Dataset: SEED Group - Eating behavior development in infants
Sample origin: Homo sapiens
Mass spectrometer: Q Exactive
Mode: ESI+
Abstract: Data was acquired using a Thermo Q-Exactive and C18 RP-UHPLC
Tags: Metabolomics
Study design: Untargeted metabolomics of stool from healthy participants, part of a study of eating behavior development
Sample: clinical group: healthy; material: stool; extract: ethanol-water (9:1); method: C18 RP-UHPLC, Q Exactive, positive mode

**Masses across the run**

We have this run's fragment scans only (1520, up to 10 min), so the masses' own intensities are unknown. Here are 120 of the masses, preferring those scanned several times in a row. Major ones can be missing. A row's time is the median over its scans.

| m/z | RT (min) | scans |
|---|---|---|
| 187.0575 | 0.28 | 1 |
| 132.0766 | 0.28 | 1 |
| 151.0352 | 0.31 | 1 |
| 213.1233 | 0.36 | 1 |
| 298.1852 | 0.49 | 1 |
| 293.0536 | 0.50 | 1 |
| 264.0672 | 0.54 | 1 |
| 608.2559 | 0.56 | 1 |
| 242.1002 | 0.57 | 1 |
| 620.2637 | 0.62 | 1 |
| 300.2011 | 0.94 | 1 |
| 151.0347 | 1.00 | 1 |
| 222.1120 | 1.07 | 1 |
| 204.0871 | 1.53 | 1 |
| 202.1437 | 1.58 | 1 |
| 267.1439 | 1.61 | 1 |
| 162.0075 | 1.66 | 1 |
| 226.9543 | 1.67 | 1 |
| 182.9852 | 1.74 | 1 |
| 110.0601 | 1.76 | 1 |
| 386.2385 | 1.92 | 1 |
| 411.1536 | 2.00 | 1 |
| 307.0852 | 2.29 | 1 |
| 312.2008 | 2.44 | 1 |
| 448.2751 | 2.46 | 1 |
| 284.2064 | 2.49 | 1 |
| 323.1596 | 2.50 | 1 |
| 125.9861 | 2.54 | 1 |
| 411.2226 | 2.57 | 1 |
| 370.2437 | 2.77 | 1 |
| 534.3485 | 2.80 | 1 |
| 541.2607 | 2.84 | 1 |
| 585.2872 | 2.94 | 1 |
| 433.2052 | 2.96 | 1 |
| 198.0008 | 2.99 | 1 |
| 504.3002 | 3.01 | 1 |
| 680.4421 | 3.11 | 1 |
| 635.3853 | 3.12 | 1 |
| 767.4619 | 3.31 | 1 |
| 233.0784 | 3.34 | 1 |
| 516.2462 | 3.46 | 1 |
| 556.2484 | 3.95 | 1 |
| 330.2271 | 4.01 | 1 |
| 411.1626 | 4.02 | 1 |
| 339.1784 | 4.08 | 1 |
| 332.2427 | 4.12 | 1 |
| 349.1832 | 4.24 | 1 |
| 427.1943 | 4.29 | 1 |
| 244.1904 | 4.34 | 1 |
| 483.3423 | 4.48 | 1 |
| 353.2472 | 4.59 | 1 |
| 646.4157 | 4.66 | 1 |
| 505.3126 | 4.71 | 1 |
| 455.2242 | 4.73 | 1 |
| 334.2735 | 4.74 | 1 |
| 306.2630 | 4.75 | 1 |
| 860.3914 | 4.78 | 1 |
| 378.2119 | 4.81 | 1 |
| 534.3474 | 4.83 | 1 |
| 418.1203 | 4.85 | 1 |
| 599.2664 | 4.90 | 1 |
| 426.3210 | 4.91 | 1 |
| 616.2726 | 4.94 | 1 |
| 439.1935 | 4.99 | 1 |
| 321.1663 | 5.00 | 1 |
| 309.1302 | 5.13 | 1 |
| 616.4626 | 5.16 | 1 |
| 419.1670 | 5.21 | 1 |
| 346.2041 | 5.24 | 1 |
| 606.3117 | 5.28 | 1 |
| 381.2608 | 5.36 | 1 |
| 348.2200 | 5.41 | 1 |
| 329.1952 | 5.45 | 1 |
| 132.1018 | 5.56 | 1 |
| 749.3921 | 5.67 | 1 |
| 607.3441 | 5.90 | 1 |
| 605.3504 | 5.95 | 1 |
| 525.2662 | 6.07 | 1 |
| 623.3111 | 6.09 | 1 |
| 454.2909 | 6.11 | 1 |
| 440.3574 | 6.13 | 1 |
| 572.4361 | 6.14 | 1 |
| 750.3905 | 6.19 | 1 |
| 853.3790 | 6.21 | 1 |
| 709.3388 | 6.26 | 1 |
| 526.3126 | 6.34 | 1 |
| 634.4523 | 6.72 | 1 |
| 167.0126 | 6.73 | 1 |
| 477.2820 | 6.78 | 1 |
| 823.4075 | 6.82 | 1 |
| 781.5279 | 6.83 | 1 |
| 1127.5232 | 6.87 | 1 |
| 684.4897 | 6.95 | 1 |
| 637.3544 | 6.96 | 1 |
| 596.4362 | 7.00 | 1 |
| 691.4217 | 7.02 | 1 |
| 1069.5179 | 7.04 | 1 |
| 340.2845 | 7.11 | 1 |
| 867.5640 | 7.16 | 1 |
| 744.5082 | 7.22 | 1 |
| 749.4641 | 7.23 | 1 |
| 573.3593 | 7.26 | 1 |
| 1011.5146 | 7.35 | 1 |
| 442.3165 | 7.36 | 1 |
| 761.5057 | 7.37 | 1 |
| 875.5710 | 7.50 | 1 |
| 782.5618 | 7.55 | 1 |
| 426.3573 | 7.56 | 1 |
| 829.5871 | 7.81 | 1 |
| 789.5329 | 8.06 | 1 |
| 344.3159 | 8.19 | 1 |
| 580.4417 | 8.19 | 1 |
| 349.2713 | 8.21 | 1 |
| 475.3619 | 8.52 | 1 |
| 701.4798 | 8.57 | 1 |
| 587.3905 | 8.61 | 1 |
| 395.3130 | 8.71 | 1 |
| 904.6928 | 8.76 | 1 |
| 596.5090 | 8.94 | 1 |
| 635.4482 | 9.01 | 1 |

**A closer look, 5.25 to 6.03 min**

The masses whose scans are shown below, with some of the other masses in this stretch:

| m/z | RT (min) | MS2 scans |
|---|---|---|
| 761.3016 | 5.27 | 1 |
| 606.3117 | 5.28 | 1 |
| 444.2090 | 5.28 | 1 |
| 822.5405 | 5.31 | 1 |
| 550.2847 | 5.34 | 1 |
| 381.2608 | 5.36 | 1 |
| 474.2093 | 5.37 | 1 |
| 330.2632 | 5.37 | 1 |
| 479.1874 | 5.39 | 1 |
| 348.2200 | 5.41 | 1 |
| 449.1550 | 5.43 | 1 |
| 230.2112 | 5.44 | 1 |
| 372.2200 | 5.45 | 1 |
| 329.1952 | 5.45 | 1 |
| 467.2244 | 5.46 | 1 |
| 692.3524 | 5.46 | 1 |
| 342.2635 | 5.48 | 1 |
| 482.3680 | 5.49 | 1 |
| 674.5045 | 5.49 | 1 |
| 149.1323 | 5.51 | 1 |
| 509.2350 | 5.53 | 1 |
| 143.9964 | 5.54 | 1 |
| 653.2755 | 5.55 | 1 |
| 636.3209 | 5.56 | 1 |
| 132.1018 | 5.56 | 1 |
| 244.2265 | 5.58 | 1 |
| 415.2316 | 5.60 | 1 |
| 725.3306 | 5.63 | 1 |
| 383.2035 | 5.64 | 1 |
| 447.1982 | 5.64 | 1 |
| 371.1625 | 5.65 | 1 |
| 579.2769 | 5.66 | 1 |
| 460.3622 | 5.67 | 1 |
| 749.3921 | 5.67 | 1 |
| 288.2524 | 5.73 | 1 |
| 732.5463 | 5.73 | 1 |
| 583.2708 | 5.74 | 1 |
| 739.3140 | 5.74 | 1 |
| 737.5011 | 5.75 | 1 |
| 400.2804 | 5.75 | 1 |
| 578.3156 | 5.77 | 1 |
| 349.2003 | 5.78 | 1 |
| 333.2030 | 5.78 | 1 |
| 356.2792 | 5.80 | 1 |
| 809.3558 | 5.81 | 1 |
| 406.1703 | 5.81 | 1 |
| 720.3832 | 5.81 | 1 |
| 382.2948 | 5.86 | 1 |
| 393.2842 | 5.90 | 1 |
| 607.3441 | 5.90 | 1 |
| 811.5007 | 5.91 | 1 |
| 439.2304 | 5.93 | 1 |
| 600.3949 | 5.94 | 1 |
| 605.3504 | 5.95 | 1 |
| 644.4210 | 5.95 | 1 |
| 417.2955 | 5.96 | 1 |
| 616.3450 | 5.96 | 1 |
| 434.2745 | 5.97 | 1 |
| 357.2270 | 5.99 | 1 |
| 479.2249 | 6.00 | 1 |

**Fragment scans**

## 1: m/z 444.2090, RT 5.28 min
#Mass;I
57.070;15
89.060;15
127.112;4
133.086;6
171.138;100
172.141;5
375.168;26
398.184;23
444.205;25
Small ions: 171.138 C10H19O2+, 89.060 C4H9O2+, 57.070 C4H9+. No confident formula. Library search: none.

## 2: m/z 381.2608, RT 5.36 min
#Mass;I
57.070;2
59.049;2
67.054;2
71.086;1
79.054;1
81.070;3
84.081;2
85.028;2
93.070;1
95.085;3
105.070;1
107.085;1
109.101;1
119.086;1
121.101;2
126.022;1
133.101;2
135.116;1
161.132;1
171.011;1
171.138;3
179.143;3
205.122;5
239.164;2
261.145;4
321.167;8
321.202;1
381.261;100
Small ions: 171.138 C10H19O2+, 161.132 C12H17+, 135.116 C10H15+, 121.101 C9H13+, 119.086 C9H11+, 109.101 C8H13+, 107.085 C8H11+, 105.070 C8H9+, 95.085 C7H11+, 93.070 C7H9+, 85.028 C4H5O2+, 84.081 C5H10N+, 81.070 C6H9+, 79.054 C6H7+, 71.086 C5H11+, 67.054 C5H7+, 59.049 C3H7O+, 57.070 C4H9+. Possible markers: 84.081 (lysine or pipecolate immonium). No confident formula. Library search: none.

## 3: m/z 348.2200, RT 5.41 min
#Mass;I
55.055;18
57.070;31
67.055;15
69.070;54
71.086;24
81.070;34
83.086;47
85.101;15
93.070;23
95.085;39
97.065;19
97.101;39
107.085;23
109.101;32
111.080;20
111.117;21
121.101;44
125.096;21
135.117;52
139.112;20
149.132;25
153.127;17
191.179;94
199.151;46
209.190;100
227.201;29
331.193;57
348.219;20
Composition C17H34NO4S+; not identified further. Estimated probability 0.99.
Annotated peaks: m/z 348.219 C17H34NO4S+ (precursor) | m/z 331.193 C17H31O4S+ (NH3 lost) | m/z 227.201 C14H27O2+ | m/z 209.190 C14H25O+ | m/z 199.151 C12H23S+ | m/z 191.179 C14H23+ | m/z 153.127 C10H17O+ | m/z 149.132 C11H17+ | m/z 139.112 C9H15O+ | m/z 135.117 C10H15+ | m/z 125.096 C8H13O+ | m/z 121.101 C9H13+ | m/z 111.117 C8H15+ | m/z 111.080 C7H11O+ | m/z 109.101 C8H13+ | m/z 107.085 C8H11+ | m/z 97.101 C7H13+ | m/z 97.065 C6H9O+ | m/z 95.085 C7H11+ | m/z 93.070 C7H9+ | m/z 85.101 C6H13+ | m/z 83.086 C6H11+ | m/z 81.070 C6H9+ | m/z 71.086 C5H11+ | m/z 69.070 C5H9+ | m/z 67.055 C5H7+ | m/z 57.070 C4H9+ | m/z 55.055 C4H7+

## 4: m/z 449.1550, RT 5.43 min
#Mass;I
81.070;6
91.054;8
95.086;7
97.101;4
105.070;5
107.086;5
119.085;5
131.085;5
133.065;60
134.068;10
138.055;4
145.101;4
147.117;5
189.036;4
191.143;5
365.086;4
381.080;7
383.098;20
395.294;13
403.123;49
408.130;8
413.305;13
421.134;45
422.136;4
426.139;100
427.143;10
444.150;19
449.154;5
Tentative composition C19H31KNaO8+. This ion alone may not settle the call. Some main peaks are unassigned, so the spectrum may be mixed.

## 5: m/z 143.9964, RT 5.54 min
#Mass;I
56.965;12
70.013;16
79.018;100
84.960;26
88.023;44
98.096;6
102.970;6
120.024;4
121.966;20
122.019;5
Small ions: 79.018 C5H3O+. No confident formula. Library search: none.

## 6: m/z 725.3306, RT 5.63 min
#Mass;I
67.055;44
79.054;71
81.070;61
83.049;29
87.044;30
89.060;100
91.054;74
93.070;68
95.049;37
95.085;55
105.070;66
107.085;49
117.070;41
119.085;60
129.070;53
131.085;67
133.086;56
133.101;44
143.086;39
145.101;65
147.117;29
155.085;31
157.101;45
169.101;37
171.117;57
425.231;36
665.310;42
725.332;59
Neutral losses: C2H4O2 to 665.310. Small ions: 171.117 C13H15+, 169.101 C13H13+, 157.101 C12H13+, 155.085 C12H11+, 147.117 C11H15+, 145.101 C11H13+, 143.086 C11H11+, 131.085 C10H11+, 129.070 C10H9+, 119.085 C9H11+, 117.070 C9H9+, 107.085 C8H11+, 105.070 C8H9+, 95.085 C7H11+, 95.049 C6H7O+, 93.070 C7H9+, 91.054 C7H7+, 89.060 C4H9O2+, 87.044 C4H7O2+, 83.049 C5H7O+, 81.070 C6H9+, 79.054 C6H7+, 67.055 C5H7+. Possible markers: 91.054 (benzyl or tropylium), 89.060 (polyethylene glycol unit). Tentative formulas, best first: C43H49O10+, score 0.45. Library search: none.

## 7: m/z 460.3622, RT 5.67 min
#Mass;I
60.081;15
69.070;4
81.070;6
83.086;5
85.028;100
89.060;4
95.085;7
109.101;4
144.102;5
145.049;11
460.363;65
Level 3: CAR 18:0;O2 | C25H49NO6 | [M+H]+.
Annotated peaks: m/z 460.363 C25H50NO6+ (precursor) | m/z 145.049 C6H9O4+ | m/z 144.102 C7H14NO2+ | m/z 109.101 C8H13+ | m/z 95.085 C7H11+ | m/z 85.028 C4H5O2+ | m/z 83.086 C6H11+ | m/z 81.070 C6H9+ | m/z 69.070 C5H9+ | m/z 60.081 C3H10N+

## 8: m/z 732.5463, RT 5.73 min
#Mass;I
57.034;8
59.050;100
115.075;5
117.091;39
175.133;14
C36H74O13, seen as [M+NH4]+; assigned to PPG (12), CC(O)COC(C)COC(C)COC(C)COC(C)COC(C)COC(C)COC(C)COC(C)COC(C)COC(C)COC(C)CO. Estimated probability 0.95. Class: Organooxygen compounds.
Ranked candidates for C36H74O13 [M+NH4]+: PPG (12), CC(O)COC(C)COC(C)COC(C)COC(C)COC(C)COC(C)COC(C)COC(C)COC(C)COC(C)COC(C)CO, p=0.95 | something else, p=0.05
Annotated peaks: m/z 175.133 C9H19O3+ | m/z 117.091 C6H13O2+ | m/z 115.075 C6H11O2+ | m/z 59.050 C3H7O+ | m/z 57.034 C3H5O+

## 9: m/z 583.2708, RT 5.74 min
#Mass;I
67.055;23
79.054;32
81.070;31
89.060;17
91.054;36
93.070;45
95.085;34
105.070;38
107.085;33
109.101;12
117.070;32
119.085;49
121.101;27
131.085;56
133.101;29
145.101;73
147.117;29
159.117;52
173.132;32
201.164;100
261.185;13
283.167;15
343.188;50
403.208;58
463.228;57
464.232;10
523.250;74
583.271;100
C27H44NaO12+; most likely C27H44O12 as [M+Na]+. No structure assigned. This ion alone may not settle the call. Estimated probability 0.80.
Annotated peaks: m/z 583.271 C27H44NaO12+ (precursor) | m/z 523.250 C25H40NaO10+ (C2H4O2 lost) | m/z 403.208 C21H32NaO6+ | m/z 343.188 C19H28NaO4+ | m/z 283.167 C17H24NaO2+ | m/z 261.185 C17H25O2+ | m/z 201.164 C15H21+ | m/z 173.132 C13H17+ | m/z 159.117 C12H15+ | m/z 147.117 C11H15+ | m/z 145.101 C11H13+ | m/z 131.085 C10H11+ | m/z 121.101 C9H13+ | m/z 119.085 C9H11+ | m/z 117.070 C9H9+ | m/z 109.101 C8H13+ | m/z 107.085 C8H11+ | m/z 105.070 C8H9+ | m/z 95.085 C7H11+ | m/z 93.070 C7H9+ | m/z 91.054 C7H7+ | m/z 89.060 C4H9O2+ | m/z 81.070 C6H9+ | m/z 79.054 C6H7+ | m/z 67.055 C5H7+

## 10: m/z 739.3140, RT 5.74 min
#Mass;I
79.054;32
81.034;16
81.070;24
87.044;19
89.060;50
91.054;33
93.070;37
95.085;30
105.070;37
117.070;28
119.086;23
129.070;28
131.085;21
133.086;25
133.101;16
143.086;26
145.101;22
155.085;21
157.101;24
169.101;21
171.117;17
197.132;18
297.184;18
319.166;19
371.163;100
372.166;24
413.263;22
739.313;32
Small ions: 171.117 C13H15+, 169.101 C13H13+, 157.101 C12H13+, 155.085 C12H11+, 145.101 C11H13+, 143.086 C11H11+, 131.085 C10H11+, 129.070 C10H9+, 119.086 C9H11+, 117.070 C9H9+, 105.070 C8H9+, 95.085 C7H11+, 93.070 C7H9+, 91.054 C7H7+, 89.060 C4H9O2+, 87.044 C4H7O2+, 81.070 C6H9+, 81.034 C5H5O+, 79.054 C6H7+. Possible markers: 91.054 (benzyl or tropylium), 89.060 (polyethylene glycol unit). Tentative formulas, best first: C31H51N2O18+, score 0.22. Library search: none.

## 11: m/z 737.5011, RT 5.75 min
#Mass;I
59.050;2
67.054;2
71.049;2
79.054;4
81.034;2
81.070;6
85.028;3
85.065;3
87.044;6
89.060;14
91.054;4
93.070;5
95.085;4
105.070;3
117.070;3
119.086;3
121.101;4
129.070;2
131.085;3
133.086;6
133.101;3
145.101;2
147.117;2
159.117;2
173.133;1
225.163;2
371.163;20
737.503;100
Appears at about the same time as scan 8, and the two masses fit one molecule, C36H74O13, as [M+NH4]+ there and [M+Na]+ here. The ion is then C36H74NaO13+.
Annotated peaks: m/z 737.503 C36H74NaO13+ (precursor) | m/z 225.163 C17H21+ | m/z 173.133 C13H17+ | m/z 159.117 C12H15+ | m/z 147.117 C11H15+ | m/z 145.101 C11H13+ | m/z 131.085 C10H11+ | m/z 129.070 C10H9+ | m/z 121.101 C9H13+ | m/z 119.086 C9H11+ | m/z 117.070 C9H9+ | m/z 105.070 C8H9+ | m/z 95.085 C7H11+ | m/z 93.070 C7H9+ | m/z 91.054 C7H7+ | m/z 89.060 C4H9O2+ | m/z 87.044 C4H7O2+ | m/z 85.065 C5H9O+ | m/z 85.028 C4H5O2+ | m/z 81.070 C6H9+ | m/z 81.034 C5H5O+ | m/z 79.054 C6H7+ | m/z 71.049 C4H7O+ | m/z 67.054 C5H7+ | m/z 59.050 C3H7O+

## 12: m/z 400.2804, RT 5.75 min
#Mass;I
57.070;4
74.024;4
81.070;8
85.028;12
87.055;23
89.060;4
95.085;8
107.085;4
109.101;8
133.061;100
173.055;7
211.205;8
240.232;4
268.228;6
Tentatively CCCCCCCCCCCCCC(=O)NCC(=O)NC(CC(N)=O)C(=O)O or a related isomer (C20H37N3O5, [M+H]+). Estimated probability 0.66. Class: Carboxylic acids and derivatives.
Annotated peaks: m/z 268.228 C16H30NO2+ | m/z 240.232 C15H30NO+ | m/z 211.205 C14H27O+ | m/z 173.055 C6H9N2O4+ | m/z 133.061 C4H9N2O3+ | m/z 109.101 C8H13+ | m/z 107.085 C8H11+ | m/z 95.085 C7H11+ | m/z 87.055 C3H7N2O+ | m/z 85.028 C4H5O2+ | m/z 81.070 C6H9+ | m/z 74.024 C2H4NO2+ | m/z 57.070 C4H9+

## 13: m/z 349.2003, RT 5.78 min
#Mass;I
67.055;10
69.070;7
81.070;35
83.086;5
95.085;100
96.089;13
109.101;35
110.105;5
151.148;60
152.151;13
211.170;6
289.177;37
Small ions: 151.148 C11H19+, 109.101 C8H13+, 95.085 C7H11+, 83.086 C6H11+, 81.070 C6H9+, 69.070 C5H9+, 67.055 C5H7+. No confident formula. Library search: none.

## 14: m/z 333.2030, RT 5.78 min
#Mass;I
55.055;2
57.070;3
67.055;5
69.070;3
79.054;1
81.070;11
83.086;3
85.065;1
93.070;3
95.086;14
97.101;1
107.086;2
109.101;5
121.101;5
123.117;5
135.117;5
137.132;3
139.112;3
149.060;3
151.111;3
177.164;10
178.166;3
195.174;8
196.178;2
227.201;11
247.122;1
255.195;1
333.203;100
Small ions: 139.112 C9H15O+, 137.132 C10H17+, 135.117 C10H15+, 123.117 C9H15+, 121.101 C9H13+, 109.101 C8H13+, 107.086 C8H11+, 97.101 C7H13+, 95.086 C7H11+, 93.070 C7H9+, 85.065 C5H9O+, 83.086 C6H11+, 81.070 C6H9+, 79.054 C6H7+, 69.070 C5H9+, 67.055 C5H7+, 57.070 C4H9+, 55.055 C4H7+. Tentative formulas, best first: C18H30NaO4+, score 0.26. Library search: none.

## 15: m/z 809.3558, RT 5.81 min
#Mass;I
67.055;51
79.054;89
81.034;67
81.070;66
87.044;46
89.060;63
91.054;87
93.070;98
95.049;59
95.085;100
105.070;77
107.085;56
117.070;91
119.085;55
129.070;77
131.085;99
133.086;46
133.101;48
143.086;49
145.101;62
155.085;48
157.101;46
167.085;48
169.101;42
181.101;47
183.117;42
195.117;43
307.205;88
Small ions: 169.101 C13H13+, 157.101 C12H13+, 155.085 C12H11+, 145.101 C11H13+, 143.086 C11H11+, 131.085 C10H11+, 129.070 C10H9+, 119.085 C9H11+, 117.070 C9H9+, 107.085 C8H11+, 105.070 C8H9+, 95.085 C7H11+, 95.049 C6H7O+, 93.070 C7H9+, 91.054 C7H7+, 89.060 C4H9O2+, 87.044 C4H7O2+, 81.070 C6H9+, 81.034 C5H5O+, 79.054 C6H7+, 67.055 C5H7+. Possible markers: 91.054 (benzyl or tropylium), 89.060 (polyethylene glycol unit). No confident formula. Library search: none.

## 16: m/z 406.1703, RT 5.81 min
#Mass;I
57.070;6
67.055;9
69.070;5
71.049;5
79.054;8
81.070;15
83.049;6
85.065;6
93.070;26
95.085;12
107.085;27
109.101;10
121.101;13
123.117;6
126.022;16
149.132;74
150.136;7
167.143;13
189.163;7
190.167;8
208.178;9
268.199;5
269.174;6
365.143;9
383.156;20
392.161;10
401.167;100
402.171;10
Small ions: 149.132 C11H17+, 123.117 C9H15+, 121.101 C9H13+, 109.101 C8H13+, 107.085 C8H11+, 95.085 C7H11+, 93.070 C7H9+, 85.065 C5H9O+, 83.049 C5H7O+, 81.070 C6H9+, 79.054 C6H7+, 69.070 C5H9+, 67.055 C5H7+, 57.070 C4H9+. No confident formula. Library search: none.

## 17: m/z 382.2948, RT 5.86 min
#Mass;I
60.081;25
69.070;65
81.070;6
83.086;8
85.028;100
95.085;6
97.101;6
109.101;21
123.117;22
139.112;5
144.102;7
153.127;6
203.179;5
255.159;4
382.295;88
CAR 15:2, C22H39NO4, [M+H]+; acylcarnitine by its class-specific fragments.
Annotated peaks: m/z 382.295 C22H40NO4+ (precursor) | m/z 255.159 C14H23O4+ | m/z 203.179 C15H23+ | m/z 153.127 C10H17O+ | m/z 144.102 C7H14NO2+ | m/z 139.112 C9H15O+ | m/z 123.117 C9H15+ | m/z 109.101 C8H13+ | m/z 97.101 C7H13+ | m/z 95.085 C7H11+ | m/z 85.028 C4H5O2+ | m/z 83.086 C6H11+ | m/z 81.070 C6H9+ | m/z 69.070 C5H9+ | m/z 60.081 C3H10N+

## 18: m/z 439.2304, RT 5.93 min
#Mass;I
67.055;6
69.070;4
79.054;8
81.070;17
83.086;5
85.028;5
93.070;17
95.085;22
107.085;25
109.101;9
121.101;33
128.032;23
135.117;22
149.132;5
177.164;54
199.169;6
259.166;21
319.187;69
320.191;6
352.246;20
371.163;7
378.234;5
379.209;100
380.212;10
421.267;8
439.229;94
C21H36NaO8+; most likely C21H36O8 as [M+Na]+. No structure assigned. Estimated probability 0.97. Class: Carboxylic acids and derivatives.
Annotated peaks: m/z 439.229 C21H36NaO8+ (precursor) | m/z 379.209 C19H32NaO6+ (C2H4O2 lost) | m/z 319.187 C17H28NaO4+ | m/z 259.166 C15H24NaO2+ | m/z 199.169 C12H23O2+ | m/z 177.164 C13H21+ | m/z 149.132 C11H17+ | m/z 135.117 C10H15+ | m/z 121.101 C9H13+ | m/z 109.101 C8H13+ | m/z 107.085 C8H11+ | m/z 95.085 C7H11+ | m/z 93.070 C7H9+ | m/z 85.028 C4H5O2+ | m/z 83.086 C6H11+ | m/z 81.070 C6H9+ | m/z 79.054 C6H7+ | m/z 69.070 C5H9+ | m/z 67.055 C5H7+

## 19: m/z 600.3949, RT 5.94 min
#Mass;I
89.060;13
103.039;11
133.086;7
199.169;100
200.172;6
Likely CCCCCCCCCC(=O)OCCOCCOCCOCCOCCOCCOCCOCCOCC(=O)O (C28H54O12, [M+NH4]+). Estimated probability 0.78. Class: Carboxylic acids and derivatives.
Ranked candidates for C28H54O12 [M+NH4]+: CCCCCCCCCC(=O)OCCOCCOCCOCCOCCOCCOCCOCCOCC(=O)O, p=0.78 | something else, p=0.22
Annotated peaks: m/z 199.169 C12H23O2+ (*CCOC(=O)CCCCCCCCC) | m/z 103.039 C4H7O3+ (*CCOCC(=O)O) | m/z 89.060 C4H9O2+

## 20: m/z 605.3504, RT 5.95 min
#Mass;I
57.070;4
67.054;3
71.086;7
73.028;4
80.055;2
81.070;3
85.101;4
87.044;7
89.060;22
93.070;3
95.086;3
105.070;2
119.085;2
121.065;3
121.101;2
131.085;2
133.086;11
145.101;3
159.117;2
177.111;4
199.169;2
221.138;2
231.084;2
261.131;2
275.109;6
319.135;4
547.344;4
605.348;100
Comes out with scan 19, and the two masses fit one molecule, C28H54O12, as [M+NH4]+ there and [M+Na]+ here. So this ion is probably C28H54NaO12+.
Ranked candidates for C28H54O12 [M+Na]+: CCCCCCCCCC(=O)OCCOCCOCCOCCOCCOCCOCCOCCOCC(=O)O, p=0.43 | something else, p=0.57
Annotated peaks: m/z 605.348 C28H54NaO12+ (precursor) | m/z 547.344 C26H52NaO10+ (C2H2O2 lost) | m/z 319.135 C12H24NaO8+ | m/z 275.109 C10H20NaO7+ | m/z 261.131 C10H22NaO6+ | m/z 231.084 C8H16NaO6+ | m/z 221.138 C10H21O5+ | m/z 199.169 C12H23O2+ | m/z 177.111 C8H17O4+ | m/z 159.117 C12H15+ | m/z 145.101 C11H13+ | m/z 131.085 C10H11+ | m/z 121.101 C9H13+ | m/z 121.065 C8H9O+ | m/z 119.085 C9H11+ | m/z 105.070 C8H9+ | m/z 95.086 C7H11+ | m/z 93.070 C7H9+ | m/z 89.060 C4H9O2+ | m/z 87.044 C4H7O2+ | m/z 85.101 C6H13+ | m/z 81.070 C6H9+ | m/z 73.028 C3H5O2+ | m/z 71.086 C5H11+ | m/z 67.054 C5H7+ | m/z 57.070 C4H9+

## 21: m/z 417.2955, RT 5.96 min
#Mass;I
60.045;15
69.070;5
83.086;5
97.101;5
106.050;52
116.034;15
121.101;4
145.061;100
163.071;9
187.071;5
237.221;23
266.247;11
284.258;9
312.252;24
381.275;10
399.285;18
C21H41N2O6+; most likely C21H40N2O6 as [M+H]+. No structure assigned. Estimated probability 1.00. Class: Carboxylic acids and derivatives.
Ranked candidates for C21H40N2O6 [M+H]+: CCCCCCCCCCCCCC(O)CC(=O)NCC(=O)NC(CO)C(=O)O (in silico), p=0.15 | CC(C)CCCCCCCCCCC(O)CC(=O)NCC(=O)NC(CO)C(=O)O (in silico), p=0.06 | something else, p=0.79
Annotated peaks: m/z 399.285 C21H39N2O5+ (H2O lost) | m/z 381.275 C21H37N2O4+ (2 H2O lost) | m/z 312.252 C18H34NO3+ | m/z 284.258 C17H34NO2+ | m/z 266.247 C17H32NO+ | m/z 237.221 C16H29O+ | m/z 187.071 C7H11N2O4+ | m/z 163.071 C5H11N2O4+ | m/z 145.061 C5H9N2O3+ | m/z 121.101 C9H13+ | m/z 116.034 C4H6NO3+ | m/z 106.050 C3H8NO3+ | m/z 97.101 C7H13+ | m/z 83.086 C6H11+ | m/z 69.070 C5H9+ | m/z 60.045 C2H6NO+

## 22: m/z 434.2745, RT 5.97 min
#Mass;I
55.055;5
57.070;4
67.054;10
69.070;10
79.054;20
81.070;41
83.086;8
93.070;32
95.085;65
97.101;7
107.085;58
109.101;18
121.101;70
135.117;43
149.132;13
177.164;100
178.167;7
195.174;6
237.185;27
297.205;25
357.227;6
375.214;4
Appears at about the same time as scan 18, and the two masses fit one molecule, C21H36O8, as [M+Na]+ there and [M+NH4]+ here. The ion is then C21H40NO8+.
Annotated peaks: m/z 357.227 C19H33O6+ (C2H7NO2 lost) | m/z 297.205 C17H29O4+ | m/z 237.185 C15H25O2+ | m/z 195.174 C13H23O+ | m/z 177.164 C13H21+ | m/z 149.132 C11H17+ | m/z 135.117 C10H15+ | m/z 121.101 C9H13+ | m/z 109.101 C8H13+ | m/z 107.085 C8H11+ | m/z 97.101 C7H13+ | m/z 95.085 C7H11+ | m/z 93.070 C7H9+ | m/z 83.086 C6H11+ | m/z 81.070 C6H9+ | m/z 79.054 C6H7+ | m/z 69.070 C5H9+ | m/z 67.054 C5H7+ | m/z 57.070 C4H9+ | m/z 55.055 C4H7+

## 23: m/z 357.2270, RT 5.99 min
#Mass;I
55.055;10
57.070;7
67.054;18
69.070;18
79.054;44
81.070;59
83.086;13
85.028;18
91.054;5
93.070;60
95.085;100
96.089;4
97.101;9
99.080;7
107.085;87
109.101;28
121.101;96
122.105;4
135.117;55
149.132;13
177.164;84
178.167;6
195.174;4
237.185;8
C19H33O6+; most likely C19H32O6 as [M+H]+. No structure assigned. Estimated probability 0.98.
Annotated peaks: m/z 237.185 C15H25O2+ | m/z 195.174 C13H23O+ | m/z 177.164 C13H21+ | m/z 149.132 C11H17+ | m/z 135.117 C10H15+ | m/z 121.101 C9H13+ | m/z 109.101 C8H13+ | m/z 107.085 C8H11+ | m/z 99.080 C6H11O+ | m/z 97.101 C7H13+ | m/z 95.085 C7H11+ | m/z 93.070 C7H9+ | m/z 91.054 C7H7+ | m/z 85.028 C4H5O2+ | m/z 83.086 C6H11+ | m/z 81.070 C6H9+ | m/z 79.054 C6H7+ | m/z 69.070 C5H9+ | m/z 67.054 C5H7+ | m/z 57.070 C4H9+ | m/z 55.055 C4H7+

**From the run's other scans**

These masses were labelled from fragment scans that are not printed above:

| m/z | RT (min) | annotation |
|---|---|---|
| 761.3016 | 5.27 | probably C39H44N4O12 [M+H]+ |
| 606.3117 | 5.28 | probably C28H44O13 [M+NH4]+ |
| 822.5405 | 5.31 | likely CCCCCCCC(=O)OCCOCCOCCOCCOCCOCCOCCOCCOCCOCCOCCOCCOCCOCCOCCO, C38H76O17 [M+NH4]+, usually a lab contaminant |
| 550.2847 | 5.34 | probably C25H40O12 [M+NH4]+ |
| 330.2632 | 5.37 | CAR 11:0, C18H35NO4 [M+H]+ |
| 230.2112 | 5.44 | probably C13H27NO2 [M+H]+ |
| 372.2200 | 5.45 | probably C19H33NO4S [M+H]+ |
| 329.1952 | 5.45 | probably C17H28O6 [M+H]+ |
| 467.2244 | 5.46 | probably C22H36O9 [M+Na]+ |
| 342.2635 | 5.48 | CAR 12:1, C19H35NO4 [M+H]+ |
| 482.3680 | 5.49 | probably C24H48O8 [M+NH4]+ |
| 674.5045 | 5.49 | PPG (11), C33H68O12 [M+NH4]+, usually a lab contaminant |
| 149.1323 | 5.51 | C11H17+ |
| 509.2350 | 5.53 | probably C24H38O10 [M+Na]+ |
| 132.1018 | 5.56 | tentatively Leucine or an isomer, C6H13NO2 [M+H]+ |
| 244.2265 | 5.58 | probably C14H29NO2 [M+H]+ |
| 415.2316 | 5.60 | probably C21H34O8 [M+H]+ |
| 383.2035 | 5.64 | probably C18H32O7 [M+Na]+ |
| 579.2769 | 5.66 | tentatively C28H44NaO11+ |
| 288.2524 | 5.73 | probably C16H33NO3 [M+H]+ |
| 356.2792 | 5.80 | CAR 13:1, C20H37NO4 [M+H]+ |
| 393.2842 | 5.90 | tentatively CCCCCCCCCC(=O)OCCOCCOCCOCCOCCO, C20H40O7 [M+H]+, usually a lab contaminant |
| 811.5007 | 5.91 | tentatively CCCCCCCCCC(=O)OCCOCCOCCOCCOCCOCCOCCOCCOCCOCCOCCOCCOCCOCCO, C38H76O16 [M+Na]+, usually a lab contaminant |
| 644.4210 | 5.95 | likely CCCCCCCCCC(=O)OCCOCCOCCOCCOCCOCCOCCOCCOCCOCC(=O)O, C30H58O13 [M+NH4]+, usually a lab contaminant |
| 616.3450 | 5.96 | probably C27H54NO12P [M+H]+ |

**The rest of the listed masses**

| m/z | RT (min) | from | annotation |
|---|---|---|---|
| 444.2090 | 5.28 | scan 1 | unknown |
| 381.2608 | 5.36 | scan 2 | unknown |
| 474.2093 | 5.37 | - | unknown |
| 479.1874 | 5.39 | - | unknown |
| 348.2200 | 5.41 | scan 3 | C17H34NO4S+ |
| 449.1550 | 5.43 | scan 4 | tentatively C19H31KNaO8+ (the spectrum may be mixed) |
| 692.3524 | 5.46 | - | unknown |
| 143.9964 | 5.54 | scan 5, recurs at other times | unknown (perhaps background, or a peak's tail) |
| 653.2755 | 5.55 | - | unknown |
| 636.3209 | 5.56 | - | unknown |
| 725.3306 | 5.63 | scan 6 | unknown |
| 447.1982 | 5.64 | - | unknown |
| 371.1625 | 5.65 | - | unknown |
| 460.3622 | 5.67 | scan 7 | CAR 18:0;O2, C25H49NO6 [M+H]+ |
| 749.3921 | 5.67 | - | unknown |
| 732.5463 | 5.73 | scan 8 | PPG (12), C36H74O13 [M+NH4]+, usually a lab contaminant |
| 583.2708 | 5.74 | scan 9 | probably C27H44O12 [M+Na]+ |
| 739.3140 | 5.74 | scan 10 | unknown |
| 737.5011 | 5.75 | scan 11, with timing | probably [M+Na]+ of the molecule that gives 732.5463 (PPG (12)), usually a lab contaminant |
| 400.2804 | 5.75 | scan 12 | tentatively CCCCCCCCCCCCCC(=O)NCC(=O)NC(CC(N)=O)C(=O)O or an isomer, C20H37N3O5 [M+H]+ |
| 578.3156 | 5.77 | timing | probably [M+NH4]+ of the molecule that gives 583.2708 (C27H44O12) |
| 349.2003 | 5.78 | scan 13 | unknown |
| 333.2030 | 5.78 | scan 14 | unknown |
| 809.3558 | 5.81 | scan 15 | unknown |
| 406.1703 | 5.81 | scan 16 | unknown |
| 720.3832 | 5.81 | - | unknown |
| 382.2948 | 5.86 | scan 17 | CAR 15:2, C22H39NO4 [M+H]+ |
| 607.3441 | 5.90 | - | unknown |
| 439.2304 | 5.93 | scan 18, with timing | probably [M+Na]+ of the molecule that gives 434.2745 (C21H36O8) |
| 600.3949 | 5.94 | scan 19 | likely CCCCCCCCCC(=O)OCCOCCOCCOCCOCCOCCOCCOCCOCC(=O)O, C28H54O12 [M+NH4]+, usually a lab contaminant |
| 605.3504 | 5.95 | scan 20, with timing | probably [M+Na]+ of the molecule that gives 600.3949 (C28H54O12), usually a lab contaminant |
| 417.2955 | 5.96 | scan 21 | probably C21H40N2O6 [M+H]+ |
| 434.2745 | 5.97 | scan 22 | probably C21H36O8 [M+NH4]+ |
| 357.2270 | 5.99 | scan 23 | probably C19H32O6 [M+H]+ |
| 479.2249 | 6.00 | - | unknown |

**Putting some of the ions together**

- At 5.73 min, 2 masses probably come from one molecule, PPG (12) (C36H74O13), usually a lab contaminant: 732.5463 [M+NH4]+ and 737.5011 [M+Na]+.
- At 5.74 min, 2 masses probably come from one molecule, C27H44O12: 583.2708 [M+Na]+ and 578.3156 [M+NH4]+.
- At 5.94 min, 2 masses probably come from one molecule, likely CCCCCCCCCC(=O)OCCOCCOCCOCCOCCOCCOCCOCCOCC(=O)O (C28H54O12), usually a lab contaminant: 600.3949 [M+NH4]+ and 605.3504 [M+Na]+.
- At 5.97 min, 2 masses probably come from one molecule, C21H36O8: 434.2745 [M+NH4]+ and 439.2304 [M+Na]+.